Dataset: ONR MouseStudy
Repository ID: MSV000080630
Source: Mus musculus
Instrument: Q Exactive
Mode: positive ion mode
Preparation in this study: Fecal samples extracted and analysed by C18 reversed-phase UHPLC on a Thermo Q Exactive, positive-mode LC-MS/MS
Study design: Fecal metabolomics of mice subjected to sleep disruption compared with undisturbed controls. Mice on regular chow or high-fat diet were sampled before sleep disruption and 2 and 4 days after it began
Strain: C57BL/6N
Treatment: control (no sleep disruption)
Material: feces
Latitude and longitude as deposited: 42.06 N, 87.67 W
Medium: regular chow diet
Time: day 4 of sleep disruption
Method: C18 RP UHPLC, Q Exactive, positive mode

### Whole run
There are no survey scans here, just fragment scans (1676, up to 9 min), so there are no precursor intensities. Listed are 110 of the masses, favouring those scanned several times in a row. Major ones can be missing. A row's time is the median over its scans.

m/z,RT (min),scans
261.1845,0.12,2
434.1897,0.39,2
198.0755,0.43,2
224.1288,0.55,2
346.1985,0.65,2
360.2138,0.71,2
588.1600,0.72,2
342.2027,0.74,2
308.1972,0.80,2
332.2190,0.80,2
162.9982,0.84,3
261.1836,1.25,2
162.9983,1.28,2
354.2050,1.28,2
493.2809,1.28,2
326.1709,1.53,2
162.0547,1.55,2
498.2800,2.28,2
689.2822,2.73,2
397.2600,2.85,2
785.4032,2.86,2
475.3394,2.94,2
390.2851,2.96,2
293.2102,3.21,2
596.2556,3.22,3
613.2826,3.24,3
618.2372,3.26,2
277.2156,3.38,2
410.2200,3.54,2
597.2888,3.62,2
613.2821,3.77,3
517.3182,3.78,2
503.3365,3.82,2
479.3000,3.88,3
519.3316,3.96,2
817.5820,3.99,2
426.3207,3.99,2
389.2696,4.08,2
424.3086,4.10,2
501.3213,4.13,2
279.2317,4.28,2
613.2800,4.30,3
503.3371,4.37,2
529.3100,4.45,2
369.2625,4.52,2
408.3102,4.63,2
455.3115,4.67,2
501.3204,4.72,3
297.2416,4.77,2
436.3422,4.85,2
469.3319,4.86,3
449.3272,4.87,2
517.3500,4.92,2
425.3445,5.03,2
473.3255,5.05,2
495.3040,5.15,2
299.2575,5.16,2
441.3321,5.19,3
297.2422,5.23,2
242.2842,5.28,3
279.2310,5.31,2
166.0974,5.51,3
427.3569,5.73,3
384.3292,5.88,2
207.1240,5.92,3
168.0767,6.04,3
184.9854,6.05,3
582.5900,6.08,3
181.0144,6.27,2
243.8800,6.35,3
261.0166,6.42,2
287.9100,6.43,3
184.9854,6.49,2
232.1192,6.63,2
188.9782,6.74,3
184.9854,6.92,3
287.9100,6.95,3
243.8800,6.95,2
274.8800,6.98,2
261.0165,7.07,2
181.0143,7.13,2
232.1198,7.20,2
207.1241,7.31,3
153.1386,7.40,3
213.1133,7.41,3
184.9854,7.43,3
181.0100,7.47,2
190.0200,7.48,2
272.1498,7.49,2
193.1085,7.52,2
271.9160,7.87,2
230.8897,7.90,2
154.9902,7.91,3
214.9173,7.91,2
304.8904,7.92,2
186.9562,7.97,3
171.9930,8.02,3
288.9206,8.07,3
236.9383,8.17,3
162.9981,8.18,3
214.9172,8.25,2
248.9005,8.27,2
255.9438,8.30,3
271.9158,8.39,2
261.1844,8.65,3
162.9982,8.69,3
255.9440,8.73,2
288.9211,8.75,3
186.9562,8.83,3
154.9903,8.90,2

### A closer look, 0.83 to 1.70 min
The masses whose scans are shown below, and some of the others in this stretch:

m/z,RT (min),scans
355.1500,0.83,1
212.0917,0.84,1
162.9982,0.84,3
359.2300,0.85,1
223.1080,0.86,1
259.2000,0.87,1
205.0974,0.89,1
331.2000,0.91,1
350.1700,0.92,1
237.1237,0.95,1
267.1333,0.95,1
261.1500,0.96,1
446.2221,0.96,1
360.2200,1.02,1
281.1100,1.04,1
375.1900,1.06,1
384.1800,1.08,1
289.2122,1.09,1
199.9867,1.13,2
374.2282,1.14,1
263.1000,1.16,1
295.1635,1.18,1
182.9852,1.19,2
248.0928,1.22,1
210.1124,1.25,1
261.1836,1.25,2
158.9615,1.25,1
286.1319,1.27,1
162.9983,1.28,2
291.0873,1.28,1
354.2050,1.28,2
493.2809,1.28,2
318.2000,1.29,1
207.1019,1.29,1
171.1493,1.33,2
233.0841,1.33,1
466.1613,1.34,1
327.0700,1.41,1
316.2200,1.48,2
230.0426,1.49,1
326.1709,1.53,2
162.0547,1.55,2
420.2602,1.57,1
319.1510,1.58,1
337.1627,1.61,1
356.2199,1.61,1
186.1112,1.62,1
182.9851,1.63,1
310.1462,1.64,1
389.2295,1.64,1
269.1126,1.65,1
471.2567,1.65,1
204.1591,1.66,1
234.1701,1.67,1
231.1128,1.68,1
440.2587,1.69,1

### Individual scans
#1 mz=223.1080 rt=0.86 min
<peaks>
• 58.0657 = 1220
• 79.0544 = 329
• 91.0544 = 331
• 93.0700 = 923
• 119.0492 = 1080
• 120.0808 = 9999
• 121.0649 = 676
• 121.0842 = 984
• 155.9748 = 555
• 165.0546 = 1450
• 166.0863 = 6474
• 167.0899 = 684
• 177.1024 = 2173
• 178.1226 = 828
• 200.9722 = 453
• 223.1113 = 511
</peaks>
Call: Putatively Glycyl-L-phenylalanine (C11H14N2O3, [M+H]+): NCC(=O)NC(Cc1ccccc1)C(=O)O.
Peaks:
  m/z 58.0657 C3H8N+
  m/z 79.0544 C6H7+ (piece *c1ccccc1)
  m/z 91.0544 C7H7+ benzyl/tropylium
  m/z 93.0700 C7H9+ (piece *Cc1ccccc1)
  m/z 119.0492 C8H7O+
  m/z 120.0808 C8H10N+ phenylalanine immonium
  m/z 121.0649 C8H9O+
  m/z 165.0546 C9H9O3+
  m/z 166.0863 C9H12NO2+ (piece *NC(Cc1ccccc1)C(=O)O)
  m/z 177.1024 C10H13N2O+

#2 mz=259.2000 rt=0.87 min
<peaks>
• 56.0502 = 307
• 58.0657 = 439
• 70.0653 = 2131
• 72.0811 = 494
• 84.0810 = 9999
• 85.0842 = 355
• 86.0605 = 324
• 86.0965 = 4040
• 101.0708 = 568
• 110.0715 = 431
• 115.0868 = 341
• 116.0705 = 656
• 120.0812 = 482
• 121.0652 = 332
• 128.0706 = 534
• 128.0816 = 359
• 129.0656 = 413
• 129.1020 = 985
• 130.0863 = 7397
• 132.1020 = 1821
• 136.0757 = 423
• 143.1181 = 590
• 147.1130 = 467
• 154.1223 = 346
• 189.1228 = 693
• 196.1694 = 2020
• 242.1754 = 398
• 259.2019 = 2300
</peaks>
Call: C13H27N2O3+; most likely C13H26N2O3 as [M+H]+. No structure assigned.
Peaks:
  m/z 58.0657 C3H8N+
  m/z 70.0653 C4H8N+
  m/z 72.0811 C4H10N+
  m/z 84.0810 C5H10N+
  m/z 86.0965 C5H12N+
  m/z 101.0708 C4H9N2O+
  m/z 116.0705 C5H10NO2+
  m/z 120.0812 C8H10N+
  m/z 128.0706 C6H10NO2+
  m/z 129.0656 C5H9N2O2+
  m/z 129.1020 C6H13N2O+
  m/z 130.0863 C6H12NO2+
  m/z 132.1020 C6H14NO2+
  m/z 136.0757 C8H10NO+
  m/z 143.1181 C7H15N2O+
  m/z 147.1130 C6H15N2O2+
  m/z 189.1228 C8H17N2O3+
  m/z 196.1694 C12H22NO+
  m/z 259.2019 precursor

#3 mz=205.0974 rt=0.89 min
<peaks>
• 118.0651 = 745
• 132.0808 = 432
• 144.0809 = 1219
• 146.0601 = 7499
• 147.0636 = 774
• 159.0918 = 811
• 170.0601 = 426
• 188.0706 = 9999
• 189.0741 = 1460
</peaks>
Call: Tryptophan, C11H12N2O2, [M+H]+, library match (level 2). SMILES c1ccc2[nH]cc(CC(N)C(=O)O)c2c1 Could also be O=C(O)CNCc1c[nH]c2ccccc12.
Peaks:
  m/z 118.0651 C8H8N+
  m/z 132.0808 C9H10N+
  m/z 144.0809 C10H10N+
  m/z 146.0601 C9H8NO+
  m/z 159.0918 C10H11N2+
  m/z 170.0601 C11H8NO+
  m/z 188.0706 C11H10NO2+

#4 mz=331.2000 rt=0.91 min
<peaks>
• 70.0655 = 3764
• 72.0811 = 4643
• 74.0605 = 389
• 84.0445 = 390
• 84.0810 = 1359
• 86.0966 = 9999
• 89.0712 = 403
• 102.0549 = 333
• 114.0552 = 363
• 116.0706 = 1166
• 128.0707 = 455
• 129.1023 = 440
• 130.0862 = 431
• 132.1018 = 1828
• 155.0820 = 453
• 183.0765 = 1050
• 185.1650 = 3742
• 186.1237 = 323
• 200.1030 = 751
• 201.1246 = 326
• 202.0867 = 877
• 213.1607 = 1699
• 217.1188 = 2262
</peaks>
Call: C14H27N4O5+; most likely C14H26N4O5 as [M+H]+. No structure assigned.
Candidates for C14H26N4O5 [M+H]+, with the chance of each:
  Gln-Ala-Ile, CCC(C)C(NC(=O)C(C)NC(=O)C(N)CCC(N)=O)C(=O)O (6%)
  Gln-Ala-Leu, CC(C)CC(NC(=O)C(C)NC(=O)C(N)CCC(N)=O)C(=O)O (5%)
  not listed (89%)
Peaks:
  m/z 70.0655 C4H8N+
  m/z 72.0811 C4H10N+
  m/z 84.0810 C5H10N+
  m/z 86.0966 C5H12N+
  m/z 89.0712 C3H9N2O+
  m/z 116.0706 C5H10NO2+
  m/z 128.0707 C6H10NO2+
  m/z 129.1023 C6H13N2O+
  m/z 130.0862 C6H12NO2+
  m/z 132.1018 C6H14NO2+
  m/z 155.0820 C7H11N2O2+
  m/z 183.0765 C8H11N2O3+
  m/z 185.1650 C10H21N2O+
  m/z 200.1030 C8H14N3O3+
  m/z 202.0867 C12H12NO2+
  m/z 213.1607 C11H21N2O2+
  m/z 217.1188 C9H17N2O4+

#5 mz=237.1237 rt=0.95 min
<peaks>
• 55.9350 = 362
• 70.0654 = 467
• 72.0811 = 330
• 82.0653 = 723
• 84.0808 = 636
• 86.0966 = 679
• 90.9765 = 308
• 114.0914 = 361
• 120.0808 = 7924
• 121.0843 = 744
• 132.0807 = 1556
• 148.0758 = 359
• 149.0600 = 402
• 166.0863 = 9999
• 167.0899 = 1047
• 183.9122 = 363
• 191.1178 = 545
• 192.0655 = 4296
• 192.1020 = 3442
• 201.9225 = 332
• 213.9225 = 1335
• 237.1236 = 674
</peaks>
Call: The ion is C12H17N2O3+.
Candidates for C12H16N2O3 [M+H]+, with the chance of each:
  Ala-phe, CC(N)C(=O)NC(Cc1ccccc1)C(=O)O (29%)
  2-(ethylcarbamoylamino)-3-phenylpropanoic acid, CCNC(=O)NC(Cc1ccccc1)C(=O)O (8%)
  beta-Ala-Phe, NCCC(=O)NC(Cc1ccccc1)C(=O)O (3%)
  not listed (60%)
Peaks:
  m/z 70.0654 C4H8N+
  m/z 82.0653 C5H8N+
  m/z 84.0808 C5H10N+
  m/z 86.0966 C5H12N+
  m/z 120.0808 C8H10N+
  m/z 132.0807 C9H10N+
  m/z 149.0600 C9H9O2+
  m/z 166.0863 C9H12NO2+
  m/z 191.1178 C11H15N2O+
  m/z 192.0655 C10H10NO3+
  m/z 192.1020 C11H14NO2+
  m/z 237.1236 precursor

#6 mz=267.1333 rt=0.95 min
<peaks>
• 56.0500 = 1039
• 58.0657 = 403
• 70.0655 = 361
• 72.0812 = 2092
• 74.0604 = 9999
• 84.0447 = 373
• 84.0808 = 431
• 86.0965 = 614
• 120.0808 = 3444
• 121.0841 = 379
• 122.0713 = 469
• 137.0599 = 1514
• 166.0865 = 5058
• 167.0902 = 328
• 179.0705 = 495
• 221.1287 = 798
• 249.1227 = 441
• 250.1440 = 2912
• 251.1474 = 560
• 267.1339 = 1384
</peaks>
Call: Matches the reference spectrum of H-Thr-Phe-OH. Formula C13H18N2O4, ion [M+H]+, structure CC(O)C(N)C(=O)NC(Cc1ccccc1)C(=O)O.
Peaks:
  m/z 56.0500 C3H6N+
  m/z 58.0657 C3H8N+
  m/z 70.0655 C4H8N+
  m/z 72.0812 C4H10N+
  m/z 74.0604 C3H8NO+
  m/z 84.0447 C4H6NO+
  m/z 84.0808 C5H10N+
  m/z 86.0965 C5H12N+
  m/z 120.0808 C8H10N+ phenylalanine immonium
  m/z 137.0599 C8H9O2+
  m/z 166.0865 C9H12NO2+ (piece *NC(Cc1ccccc1)C(=O)O)
  m/z 179.0705 C10H11O3+
  m/z 221.1287 C12H17N2O2+
  m/z 249.1227 C13H17N2O3+
  m/z 267.1339 precursor

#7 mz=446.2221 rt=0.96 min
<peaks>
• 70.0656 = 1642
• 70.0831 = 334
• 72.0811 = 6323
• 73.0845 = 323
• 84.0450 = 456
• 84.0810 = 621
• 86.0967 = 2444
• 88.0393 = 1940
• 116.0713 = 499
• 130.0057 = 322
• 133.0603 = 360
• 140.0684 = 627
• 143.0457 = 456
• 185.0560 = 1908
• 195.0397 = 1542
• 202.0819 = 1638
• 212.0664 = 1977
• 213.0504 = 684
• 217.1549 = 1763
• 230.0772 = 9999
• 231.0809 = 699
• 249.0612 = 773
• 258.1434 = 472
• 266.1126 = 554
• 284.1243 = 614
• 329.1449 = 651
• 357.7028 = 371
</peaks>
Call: C18H32N5O8+; most likely C18H31N5O8 as [M+H]+. No structure assigned.
Candidates for C18H31N5O8 [M+H]+, with the chance of each:
  CC(C)C(NC(=O)C(NC(=O)C(CC(N)=O)NC(=O)C(N)CC(=O)O)C(C)C)C(=O)O (in silico) (18%)
  not listed (82%)
Peaks:
  m/z 70.0656 C4H8N+
  m/z 72.0811 C4H10N+
  m/z 84.0450 C4H6NO+
  m/z 84.0810 C5H10N+
  m/z 86.0967 C5H12N+
  m/z 88.0393 C3H6NO2+
  m/z 116.0713 C5H10NO2+
  m/z 143.0457 C5H7N2O3+
  m/z 185.0560 C7H9N2O4+
  m/z 195.0397 C8H7N2O4+
  m/z 202.0819 C7H12N3O4+
  m/z 212.0664 C8H10N3O4+
  m/z 213.0504 C8H9N2O5+
  m/z 217.1549 C10H21N2O3+
  m/z 230.0772 C8H12N3O5+
  m/z 249.0612 C9H13O8+
  m/z 258.1434 C11H20N3O4+
  m/z 266.1126 C12H16N3O4+
  m/z 284.1243 C12H18N3O5+
  m/z 329.1449 C13H21N4O6+

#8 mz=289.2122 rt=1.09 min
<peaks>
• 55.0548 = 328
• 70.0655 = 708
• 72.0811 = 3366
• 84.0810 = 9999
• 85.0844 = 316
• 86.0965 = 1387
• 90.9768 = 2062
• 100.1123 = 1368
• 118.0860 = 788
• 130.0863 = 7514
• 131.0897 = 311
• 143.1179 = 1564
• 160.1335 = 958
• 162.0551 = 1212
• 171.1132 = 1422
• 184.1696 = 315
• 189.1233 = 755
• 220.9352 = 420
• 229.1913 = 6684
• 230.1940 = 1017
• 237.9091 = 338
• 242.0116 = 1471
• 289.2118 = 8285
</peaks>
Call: C14H29N2O4+; most likely C14H28N2O4 as [M+H]+. No structure assigned.
Peaks:
  m/z 70.0655 C4H8N+
  m/z 72.0811 C4H10N+
  m/z 84.0810 C5H10N+
  m/z 86.0965 C5H12N+
  m/z 100.1123 C6H14N+
  m/z 118.0860 C5H12NO2+
  m/z 130.0863 C6H12NO2+
  m/z 143.1179 C7H15N2O+
  m/z 160.1335 C8H18NO2+
  m/z 171.1132 C8H15N2O2+
  m/z 189.1233 C8H17N2O3+
  m/z 229.1913 C12H25N2O2+
  m/z 289.2118 precursor

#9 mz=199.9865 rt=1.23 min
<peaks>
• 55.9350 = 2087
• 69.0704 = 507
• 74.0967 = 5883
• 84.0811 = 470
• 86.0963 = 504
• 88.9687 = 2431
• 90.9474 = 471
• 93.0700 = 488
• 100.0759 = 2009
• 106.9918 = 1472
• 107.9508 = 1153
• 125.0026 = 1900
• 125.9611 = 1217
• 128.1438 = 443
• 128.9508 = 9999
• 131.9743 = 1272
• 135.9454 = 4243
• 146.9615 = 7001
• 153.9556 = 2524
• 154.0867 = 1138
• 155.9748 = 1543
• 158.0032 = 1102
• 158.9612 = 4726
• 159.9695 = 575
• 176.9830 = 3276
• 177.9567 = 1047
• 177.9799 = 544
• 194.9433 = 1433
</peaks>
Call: Likely inorganic or metal-containing ion.

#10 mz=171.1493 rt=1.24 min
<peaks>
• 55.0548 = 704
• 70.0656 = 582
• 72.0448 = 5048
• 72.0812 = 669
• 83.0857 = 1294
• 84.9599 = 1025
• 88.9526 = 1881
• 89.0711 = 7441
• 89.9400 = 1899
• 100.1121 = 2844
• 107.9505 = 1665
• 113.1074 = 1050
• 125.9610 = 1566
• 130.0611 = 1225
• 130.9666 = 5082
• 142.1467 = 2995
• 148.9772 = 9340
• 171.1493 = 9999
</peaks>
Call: C9H19N2O+; most likely C9H18N2O as [M+H]+. No structure assigned.

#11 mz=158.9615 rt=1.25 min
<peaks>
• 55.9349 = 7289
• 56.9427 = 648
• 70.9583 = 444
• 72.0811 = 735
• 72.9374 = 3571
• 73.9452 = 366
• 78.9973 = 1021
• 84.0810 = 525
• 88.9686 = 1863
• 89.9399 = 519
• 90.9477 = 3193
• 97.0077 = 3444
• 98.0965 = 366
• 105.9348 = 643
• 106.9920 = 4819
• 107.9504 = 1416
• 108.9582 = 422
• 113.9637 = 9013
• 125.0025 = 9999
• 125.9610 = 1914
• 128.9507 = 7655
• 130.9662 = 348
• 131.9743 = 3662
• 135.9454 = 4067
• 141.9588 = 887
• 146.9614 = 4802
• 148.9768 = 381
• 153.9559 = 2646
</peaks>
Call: Likely salt cluster ion.

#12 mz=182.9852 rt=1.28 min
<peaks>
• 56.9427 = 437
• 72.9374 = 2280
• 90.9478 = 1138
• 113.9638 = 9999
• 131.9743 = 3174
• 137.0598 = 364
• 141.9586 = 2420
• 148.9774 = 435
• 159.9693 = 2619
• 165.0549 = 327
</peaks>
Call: Likely inorganic or metal-containing ion.

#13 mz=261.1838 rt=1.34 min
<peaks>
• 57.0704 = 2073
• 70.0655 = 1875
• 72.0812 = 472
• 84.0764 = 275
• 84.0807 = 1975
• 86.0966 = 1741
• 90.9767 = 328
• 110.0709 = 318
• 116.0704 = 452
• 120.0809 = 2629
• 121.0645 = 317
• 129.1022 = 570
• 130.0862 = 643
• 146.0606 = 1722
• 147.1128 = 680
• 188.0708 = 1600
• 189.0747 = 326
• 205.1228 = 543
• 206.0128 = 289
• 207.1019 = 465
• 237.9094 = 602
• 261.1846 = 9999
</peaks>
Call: Small ions: 110.0709 C5H8N3+, 86.0966 C5H12N+, 84.0807 C5H10N+, 72.0812 C4H10N+, 70.0655 C4H8N+, 57.0704 C4H9+.

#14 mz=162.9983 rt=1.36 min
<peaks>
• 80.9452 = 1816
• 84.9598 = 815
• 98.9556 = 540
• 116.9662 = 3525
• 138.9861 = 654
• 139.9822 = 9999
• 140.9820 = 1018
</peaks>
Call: Likely inorganic or metal-containing ion.

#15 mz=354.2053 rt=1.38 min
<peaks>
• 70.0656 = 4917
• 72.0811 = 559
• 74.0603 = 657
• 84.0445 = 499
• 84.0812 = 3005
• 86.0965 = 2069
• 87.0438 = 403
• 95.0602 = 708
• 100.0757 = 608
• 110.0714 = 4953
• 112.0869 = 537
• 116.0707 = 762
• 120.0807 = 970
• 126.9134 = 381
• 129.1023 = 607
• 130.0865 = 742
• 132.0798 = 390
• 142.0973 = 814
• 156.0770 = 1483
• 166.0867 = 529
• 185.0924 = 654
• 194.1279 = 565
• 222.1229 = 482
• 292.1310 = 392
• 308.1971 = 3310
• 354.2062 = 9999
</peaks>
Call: Small ions: 120.0807 C8H10N+, 116.0707 C5H10NO2+, 95.0602 C5H7N2+, 87.0438 C4H7O2+, 86.0965 C5H12N+, 84.0812 C5H10N+, 84.0445 C4H6NO+, 74.0603 C3H8NO+, 72.0811 C4H10N+, 70.0656 C4H8N+.

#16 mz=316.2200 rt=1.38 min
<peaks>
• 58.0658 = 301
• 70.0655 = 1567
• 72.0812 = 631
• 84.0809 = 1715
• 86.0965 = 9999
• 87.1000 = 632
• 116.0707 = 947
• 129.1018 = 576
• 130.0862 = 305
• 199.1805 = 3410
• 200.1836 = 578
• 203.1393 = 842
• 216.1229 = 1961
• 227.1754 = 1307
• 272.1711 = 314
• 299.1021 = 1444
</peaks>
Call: Small ions: 116.0707 C5H10NO2+, 86.0965 C5H12N+, 84.0809 C5H10N+, 72.0812 C4H10N+, 70.0655 C4H8N+.

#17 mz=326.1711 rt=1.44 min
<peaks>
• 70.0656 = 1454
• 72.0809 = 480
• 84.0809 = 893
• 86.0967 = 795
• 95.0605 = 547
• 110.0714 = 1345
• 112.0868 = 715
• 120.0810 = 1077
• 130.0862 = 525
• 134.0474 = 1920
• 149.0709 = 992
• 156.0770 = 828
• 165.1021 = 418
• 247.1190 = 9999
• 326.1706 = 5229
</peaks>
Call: C15H24N3O5+; most likely C15H23N3O5 as [M+H]+. No structure assigned. A better scan would help confirm this.
Peaks:
  m/z 70.0656 C4H8N+
  m/z 72.0809 C4H10N+
  m/z 84.0809 C5H10N+
  m/z 86.0967 C5H12N+
  m/z 95.0605 C5H7N2+
  m/z 110.0714 C5H8N3+
  m/z 112.0868 C5H10N3+
  m/z 120.0810 C8H10N+
  m/z 130.0862 C6H12NO2+
  m/z 134.0474 C7H6N2O+•
  m/z 149.0709 C8H9N2O+
  m/z 156.0770 C6H10N3O2+
  m/z 165.1021 C9H13N2O+
  m/z 247.1190 C14H17NO3+•
  m/z 326.1706 precursor

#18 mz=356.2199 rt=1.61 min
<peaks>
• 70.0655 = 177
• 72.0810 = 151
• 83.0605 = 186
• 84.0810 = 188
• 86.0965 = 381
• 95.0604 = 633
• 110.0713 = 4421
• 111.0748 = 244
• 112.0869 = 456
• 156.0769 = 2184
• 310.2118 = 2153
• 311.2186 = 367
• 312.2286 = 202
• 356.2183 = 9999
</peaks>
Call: C17H30N3O5+; most likely C17H29N3O5 as [M+H]+. No structure assigned.
Peaks:
  m/z 70.0655 C4H8N+
  m/z 83.0605 C4H7N2+
  m/z 84.0810 C5H10N+
  m/z 86.0965 C5H12N+
  m/z 95.0604 C5H7N2+
  m/z 110.0713 C5H8N3+
  m/z 112.0869 C5H10N3+
  m/z 156.0769 C6H10N3O2+
  m/z 310.2118 C16H28N3O3+
  m/z 312.2286 C16H30N3O3+
  m/z 356.2183 precursor

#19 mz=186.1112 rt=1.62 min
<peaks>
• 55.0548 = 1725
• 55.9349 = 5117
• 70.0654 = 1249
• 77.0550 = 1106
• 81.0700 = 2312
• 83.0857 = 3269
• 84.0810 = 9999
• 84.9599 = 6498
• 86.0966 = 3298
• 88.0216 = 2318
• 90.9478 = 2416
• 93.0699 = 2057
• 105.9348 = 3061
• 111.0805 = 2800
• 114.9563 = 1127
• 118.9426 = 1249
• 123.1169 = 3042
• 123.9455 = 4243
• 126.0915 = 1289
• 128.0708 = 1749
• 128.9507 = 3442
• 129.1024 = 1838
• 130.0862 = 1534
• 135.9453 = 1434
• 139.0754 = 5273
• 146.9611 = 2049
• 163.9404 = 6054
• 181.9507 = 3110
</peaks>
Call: Ion formula probably C9H16NO3+. A better scan would help confirm this. Some main peaks are unassigned, so the spectrum may be mixed.

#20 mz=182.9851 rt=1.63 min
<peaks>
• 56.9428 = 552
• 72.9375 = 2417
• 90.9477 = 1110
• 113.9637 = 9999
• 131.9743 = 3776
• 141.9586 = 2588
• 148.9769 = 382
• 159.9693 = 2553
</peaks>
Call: Likely inorganic or metal-containing ion.

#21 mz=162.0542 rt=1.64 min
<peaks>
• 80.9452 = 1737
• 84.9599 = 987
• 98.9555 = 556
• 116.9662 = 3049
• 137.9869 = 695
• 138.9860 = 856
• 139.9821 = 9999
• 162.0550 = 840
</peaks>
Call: The ion is C9H8NO2+. A better scan would help confirm this. Some main peaks are unassigned, so the spectrum may be mixed.

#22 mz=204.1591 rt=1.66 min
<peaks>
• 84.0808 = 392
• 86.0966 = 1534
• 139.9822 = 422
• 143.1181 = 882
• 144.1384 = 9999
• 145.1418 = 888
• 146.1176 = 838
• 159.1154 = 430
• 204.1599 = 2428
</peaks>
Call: C10H22NO3+; most likely C10H21NO3 as [M+H]+. No structure assigned.
Peaks:
  m/z 86.0966 C5H12N+
  m/z 144.1384 C8H18NO+
  m/z 146.1176 C7H16NO2+
  m/z 204.1599 precursor

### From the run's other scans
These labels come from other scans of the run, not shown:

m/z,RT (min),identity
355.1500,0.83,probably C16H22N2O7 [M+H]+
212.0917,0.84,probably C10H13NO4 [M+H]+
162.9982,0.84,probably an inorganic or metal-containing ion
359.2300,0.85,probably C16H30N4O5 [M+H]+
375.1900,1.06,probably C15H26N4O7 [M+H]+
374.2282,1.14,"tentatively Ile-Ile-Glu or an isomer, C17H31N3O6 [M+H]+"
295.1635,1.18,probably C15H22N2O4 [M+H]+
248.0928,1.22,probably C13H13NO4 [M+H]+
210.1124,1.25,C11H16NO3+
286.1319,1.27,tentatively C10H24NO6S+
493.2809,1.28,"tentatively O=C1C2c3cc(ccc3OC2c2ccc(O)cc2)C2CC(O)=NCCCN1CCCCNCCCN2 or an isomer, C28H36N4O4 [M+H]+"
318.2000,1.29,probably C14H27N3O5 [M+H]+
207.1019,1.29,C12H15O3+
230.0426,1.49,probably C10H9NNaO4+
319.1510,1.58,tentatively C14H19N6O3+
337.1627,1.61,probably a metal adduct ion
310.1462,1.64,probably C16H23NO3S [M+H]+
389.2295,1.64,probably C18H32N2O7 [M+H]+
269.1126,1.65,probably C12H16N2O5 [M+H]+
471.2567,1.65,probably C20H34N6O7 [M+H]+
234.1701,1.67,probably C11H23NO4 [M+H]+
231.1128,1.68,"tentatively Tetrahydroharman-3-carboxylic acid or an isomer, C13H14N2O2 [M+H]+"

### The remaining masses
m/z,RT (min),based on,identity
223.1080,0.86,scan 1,"putatively Glycyl-L-phenylalanine, C11H14N2O3 [M+H]+"
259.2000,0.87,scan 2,probably C13H26N2O3 [M+H]+
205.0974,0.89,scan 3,"putatively Tryptophan or an isomer, C11H12N2O2 [M+H]+"
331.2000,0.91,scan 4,probably C14H26N4O5 [M+H]+
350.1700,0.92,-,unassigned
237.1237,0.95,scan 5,C12H17N2O3+
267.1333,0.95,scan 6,"putatively H-Thr-Phe-OH, C13H18N2O4 [M+H]+"
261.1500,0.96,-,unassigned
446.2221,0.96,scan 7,probably C18H31N5O8 [M+H]+
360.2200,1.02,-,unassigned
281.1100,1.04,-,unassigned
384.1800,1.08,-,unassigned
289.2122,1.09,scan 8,probably C14H28N2O4 [M+H]+
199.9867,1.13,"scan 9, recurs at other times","probably an inorganic or metal-containing ion (perhaps background, or a peak's tail)"
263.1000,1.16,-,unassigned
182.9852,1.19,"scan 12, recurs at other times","probably an inorganic or metal-containing ion (perhaps background, or a peak's tail)"
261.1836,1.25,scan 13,unassigned
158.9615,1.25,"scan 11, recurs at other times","probably a salt cluster ion (perhaps background, or a peak's tail)"
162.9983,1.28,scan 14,probably an inorganic or metal-containing ion
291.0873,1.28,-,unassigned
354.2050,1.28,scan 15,unassigned
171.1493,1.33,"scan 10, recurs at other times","probably C9H18N2O [M+H]+ (perhaps background, or a peak's tail)"
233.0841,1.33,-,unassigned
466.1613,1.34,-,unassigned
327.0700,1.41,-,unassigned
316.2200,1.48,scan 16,unassigned
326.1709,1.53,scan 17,probably C15H23N3O5 [M+H]+
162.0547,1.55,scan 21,probably C9H8NO2+ (the spectrum may be mixed)
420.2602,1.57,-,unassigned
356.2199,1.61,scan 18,probably C17H29N3O5 [M+H]+
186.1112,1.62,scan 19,tentatively C9H16NO3+ (the spectrum may be mixed)
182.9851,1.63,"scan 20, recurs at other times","probably an inorganic or metal-containing ion (perhaps background, or a peak's tail)"
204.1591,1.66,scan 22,probably C10H21NO3 [M+H]+
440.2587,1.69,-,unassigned